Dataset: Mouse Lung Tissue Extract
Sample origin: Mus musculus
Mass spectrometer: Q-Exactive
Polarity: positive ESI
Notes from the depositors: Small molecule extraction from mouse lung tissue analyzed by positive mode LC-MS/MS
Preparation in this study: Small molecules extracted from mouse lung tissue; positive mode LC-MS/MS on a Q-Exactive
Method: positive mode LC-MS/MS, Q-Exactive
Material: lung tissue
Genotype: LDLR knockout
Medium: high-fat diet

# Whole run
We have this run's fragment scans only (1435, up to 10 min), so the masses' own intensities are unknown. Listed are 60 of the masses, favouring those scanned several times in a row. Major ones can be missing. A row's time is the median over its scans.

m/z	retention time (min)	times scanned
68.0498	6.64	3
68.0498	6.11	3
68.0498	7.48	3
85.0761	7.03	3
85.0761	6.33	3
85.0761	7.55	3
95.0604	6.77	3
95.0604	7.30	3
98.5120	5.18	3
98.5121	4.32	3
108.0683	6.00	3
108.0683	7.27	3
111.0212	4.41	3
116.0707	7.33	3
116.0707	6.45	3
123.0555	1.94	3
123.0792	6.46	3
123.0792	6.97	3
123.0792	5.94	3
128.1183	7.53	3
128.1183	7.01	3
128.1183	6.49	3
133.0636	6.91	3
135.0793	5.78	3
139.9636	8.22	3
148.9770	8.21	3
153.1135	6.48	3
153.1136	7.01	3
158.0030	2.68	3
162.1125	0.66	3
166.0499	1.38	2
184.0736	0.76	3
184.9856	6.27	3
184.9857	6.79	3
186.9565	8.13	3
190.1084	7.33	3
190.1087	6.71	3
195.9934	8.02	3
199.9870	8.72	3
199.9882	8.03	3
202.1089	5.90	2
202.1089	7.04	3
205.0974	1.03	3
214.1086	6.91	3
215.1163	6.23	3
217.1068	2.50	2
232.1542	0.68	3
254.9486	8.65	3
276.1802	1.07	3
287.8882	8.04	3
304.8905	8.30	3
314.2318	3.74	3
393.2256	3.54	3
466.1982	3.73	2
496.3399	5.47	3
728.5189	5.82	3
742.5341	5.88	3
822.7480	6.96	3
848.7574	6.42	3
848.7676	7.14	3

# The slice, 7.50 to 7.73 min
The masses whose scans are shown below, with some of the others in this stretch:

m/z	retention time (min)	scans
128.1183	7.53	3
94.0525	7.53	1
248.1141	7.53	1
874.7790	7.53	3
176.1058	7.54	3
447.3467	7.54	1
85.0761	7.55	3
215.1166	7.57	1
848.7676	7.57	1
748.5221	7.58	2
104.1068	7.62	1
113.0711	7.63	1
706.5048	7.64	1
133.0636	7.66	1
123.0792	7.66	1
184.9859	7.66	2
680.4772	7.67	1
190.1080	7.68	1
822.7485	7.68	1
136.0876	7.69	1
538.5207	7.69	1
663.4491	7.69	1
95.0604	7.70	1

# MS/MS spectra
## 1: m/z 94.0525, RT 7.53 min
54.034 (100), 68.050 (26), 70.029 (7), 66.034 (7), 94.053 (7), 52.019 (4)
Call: By mass alone: 66.034 C4H4N+, 54.034 C3H4N+.

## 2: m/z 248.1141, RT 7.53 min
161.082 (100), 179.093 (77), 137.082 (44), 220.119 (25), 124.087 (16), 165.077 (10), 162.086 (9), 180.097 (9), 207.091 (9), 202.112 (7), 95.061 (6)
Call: Best ion formula, uncertain: C11H14N5O2+.
Peaks: 220.119 C10H14N5O+; 179.093 C8H11N4O+; 165.077 C7H9N4O+; 161.082 C8H9N4+; 137.082 C6H9N4+; 124.087 C6H10N3+; 95.061 C5H7N2+

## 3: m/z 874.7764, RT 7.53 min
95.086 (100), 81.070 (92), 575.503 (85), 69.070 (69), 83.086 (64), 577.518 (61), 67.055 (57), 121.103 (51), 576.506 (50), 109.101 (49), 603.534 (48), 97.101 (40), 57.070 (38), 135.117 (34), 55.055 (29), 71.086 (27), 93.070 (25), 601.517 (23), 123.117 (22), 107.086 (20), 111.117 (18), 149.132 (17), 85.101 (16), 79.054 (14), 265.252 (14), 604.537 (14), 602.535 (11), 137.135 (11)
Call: By mass alone: 149.132 C11H17+, 135.117 C10H15+, 123.117 C9H15+, 111.117 C8H15+, 109.101 C8H13+, 107.086 C8H11+, 97.101 C7H13+, 95.086 C7H11+, 93.070 C7H9+, 85.101 C6H13+, 83.086 C6H11+, 81.070 C6H9+, 79.054 C6H7+, 71.086 C5H11+, 69.070 C5H9+, 67.055 C5H7+, 57.070 C4H9+, 55.055 C4H7+.

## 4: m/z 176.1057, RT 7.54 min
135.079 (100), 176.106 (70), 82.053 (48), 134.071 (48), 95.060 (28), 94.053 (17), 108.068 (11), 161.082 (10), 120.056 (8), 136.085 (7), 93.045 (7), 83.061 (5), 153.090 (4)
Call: Best ion formula, uncertain: C11H14NO+. This spectrum alone may not be enough to confirm it.

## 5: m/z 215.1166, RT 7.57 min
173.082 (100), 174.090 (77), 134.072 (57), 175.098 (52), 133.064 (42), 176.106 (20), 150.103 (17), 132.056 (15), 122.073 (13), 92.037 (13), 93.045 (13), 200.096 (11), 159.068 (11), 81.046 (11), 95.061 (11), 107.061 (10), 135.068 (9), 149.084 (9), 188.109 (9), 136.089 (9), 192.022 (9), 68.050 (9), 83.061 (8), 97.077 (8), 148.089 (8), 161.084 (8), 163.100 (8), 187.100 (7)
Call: By mass alone: 97.077 C5H9N2+, 95.061 C5H7N2+, 93.045 C5H5N2+, 83.061 C4H7N2+, 81.046 C4H5N2+, 68.050 C4H6N+. Formula candidates: C13H15N2O+ 0.31.

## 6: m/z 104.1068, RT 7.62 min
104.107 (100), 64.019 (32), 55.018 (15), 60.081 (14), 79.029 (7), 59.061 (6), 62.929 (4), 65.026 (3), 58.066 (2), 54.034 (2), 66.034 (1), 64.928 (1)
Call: The ion is C5H14NO+.

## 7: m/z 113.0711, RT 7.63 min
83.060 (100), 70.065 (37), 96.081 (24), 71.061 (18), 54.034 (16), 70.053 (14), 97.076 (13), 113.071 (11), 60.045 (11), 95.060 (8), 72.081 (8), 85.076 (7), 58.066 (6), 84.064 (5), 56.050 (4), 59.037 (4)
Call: Likely formula C5H8N2O ([M+H]+, ion C5H9N2O+).
Peaks: 113.071 C5H9N2O+ (precursor); 95.060 C5H7N2+; 85.076 C4H9N2+; 83.060 C4H7N2+; 71.061 C3H7N2+; 70.065 C4H8N+; 60.045 C2H6NO+; 58.066 C3H8N+; 56.050 C3H6N+; 54.034 C3H4N+

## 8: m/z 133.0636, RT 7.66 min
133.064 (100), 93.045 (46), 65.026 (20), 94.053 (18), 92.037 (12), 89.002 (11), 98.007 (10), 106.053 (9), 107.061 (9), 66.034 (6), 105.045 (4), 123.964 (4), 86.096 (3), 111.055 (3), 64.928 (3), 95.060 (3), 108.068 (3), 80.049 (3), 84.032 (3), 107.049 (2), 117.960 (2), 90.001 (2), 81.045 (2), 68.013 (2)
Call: Mass differences fit HCN to 106.053. By mass alone: 93.045 C5H5N2+, 86.096 C5H12N+, 66.034 C4H4N+.

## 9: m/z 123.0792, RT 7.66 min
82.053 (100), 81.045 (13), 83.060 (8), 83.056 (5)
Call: By mass alone: 83.060 C4H7N2+, 81.045 C4H5N2+.

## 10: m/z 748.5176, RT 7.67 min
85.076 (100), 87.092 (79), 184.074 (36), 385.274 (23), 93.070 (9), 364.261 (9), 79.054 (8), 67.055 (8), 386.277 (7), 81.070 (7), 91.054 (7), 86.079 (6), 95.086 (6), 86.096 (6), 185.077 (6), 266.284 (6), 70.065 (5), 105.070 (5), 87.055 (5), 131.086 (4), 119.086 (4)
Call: By mass alone: 95.086 C7H11+, 93.070 C7H9+, 91.054 C7H7+, 87.092 C4H11N2+, 86.096 C5H12N+, 85.076 C4H9N2+, 81.070 C6H9+, 79.054 C6H7+, 70.065 C4H8N+, 67.055 C5H7+.

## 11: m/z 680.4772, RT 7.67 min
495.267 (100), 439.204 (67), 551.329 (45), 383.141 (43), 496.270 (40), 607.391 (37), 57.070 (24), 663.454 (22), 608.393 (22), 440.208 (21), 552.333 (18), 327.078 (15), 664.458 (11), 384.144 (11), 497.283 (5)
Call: [M+NH4]+ of C42H63O4P, probably Tris(2,4-di-tert-butylphenyl)phosphate, CC(C)(C)c1ccc(OP(=O)(Oc2ccc(C(C)(C)C)cc2C(C)(C)C)Oc2ccc(C(C)(C)C)cc2C(C)(C)C)c(C(C)(C)C)c1.
Ranked candidates for C42H63O4P [M+NH4]+: Tris(2,4-di-tert-butylphenyl)phosphate, CC(C)(C)c1ccc(OP(=O)(Oc2ccc(C(C)(C)C)cc2C(C)(C)C)Oc2ccc(C(C)(C)C)cc2C(C)(C)C)c(C(C)(C)C)c1, p=0.86; none of these, p=0.14
Peaks: 663.454 C42H64O4P+; 607.391 C38H56O4P+; 551.329 C34H48O4P+; 497.283 C30H42O4P+; 495.267 C30H40O4P+; 439.204 C26H32O4P+; 383.141 C22H24O4P+; 57.070 C4H9+ from *C(C)(C)C

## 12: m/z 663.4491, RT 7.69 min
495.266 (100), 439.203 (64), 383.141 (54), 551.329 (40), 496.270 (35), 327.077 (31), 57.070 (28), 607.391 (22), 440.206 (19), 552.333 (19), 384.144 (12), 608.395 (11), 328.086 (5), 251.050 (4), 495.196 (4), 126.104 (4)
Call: Appears at about the same time as scan 11, and together they fit one molecule, C42H63O4P, as [M+NH4]+ there and [M+H]+ here. [M+H]+ of Tris(2,4-di-tert-butylphenyl)phosphate (C42H63O4P); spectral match. CC(C)(C)c1ccc(OP(=O)(Oc2ccc(C(C)(C)C)cc2C(C)(C)C)Oc2ccc(C(C)(C)C)cc2C(C)(C)C)c(C(C)(C)C)c1.
Peaks: 608.395 C38H57O4P+•; 607.391 C38H56O4P+; 551.329 C34H48O4P+; 495.266 C30H40O4P+; 439.203 C26H32O4P+; 383.141 C22H24O4P+; 327.077 C18H16O4P+

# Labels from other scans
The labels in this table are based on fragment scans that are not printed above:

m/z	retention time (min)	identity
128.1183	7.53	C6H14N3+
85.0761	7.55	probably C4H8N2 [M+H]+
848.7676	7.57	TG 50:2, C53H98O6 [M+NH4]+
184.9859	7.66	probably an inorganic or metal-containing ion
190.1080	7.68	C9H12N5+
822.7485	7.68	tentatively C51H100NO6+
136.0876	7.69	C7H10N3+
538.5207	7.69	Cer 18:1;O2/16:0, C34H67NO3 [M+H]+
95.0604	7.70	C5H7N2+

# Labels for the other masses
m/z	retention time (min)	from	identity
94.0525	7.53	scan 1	unlabelled
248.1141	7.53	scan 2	tentatively C11H14N5O2+
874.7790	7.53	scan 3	unlabelled
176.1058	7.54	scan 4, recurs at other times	tentatively C11H14NO+ (perhaps background, or a peak's tail)
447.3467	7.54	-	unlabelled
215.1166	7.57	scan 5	unlabelled
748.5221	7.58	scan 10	unlabelled
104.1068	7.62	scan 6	probably C5H14NO+
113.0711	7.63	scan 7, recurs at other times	probably C5H8N2O [M+H]+ (perhaps background, or a peak's tail)
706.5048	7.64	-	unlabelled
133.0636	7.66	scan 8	unlabelled
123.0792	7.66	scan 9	unlabelled
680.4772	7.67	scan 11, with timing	probably [M+NH4]+ of the molecule that gives 663.4491 (putatively Tris(2,4-di-tert-butylphenyl)phosphate), usually a lab contaminant
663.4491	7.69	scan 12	putatively Tris(2,4-di-tert-butylphenyl)phosphate, C42H63O4P [M+H]+, usually a lab contaminant

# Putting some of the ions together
- At 7.69 min, 2 masses probably come from one molecule, putatively Tris(2,4-di-tert-butylphenyl)phosphate (C42H63O4P), usually a lab contaminant: 663.4491 [M+H]+ and 680.4772 [M+NH4]+.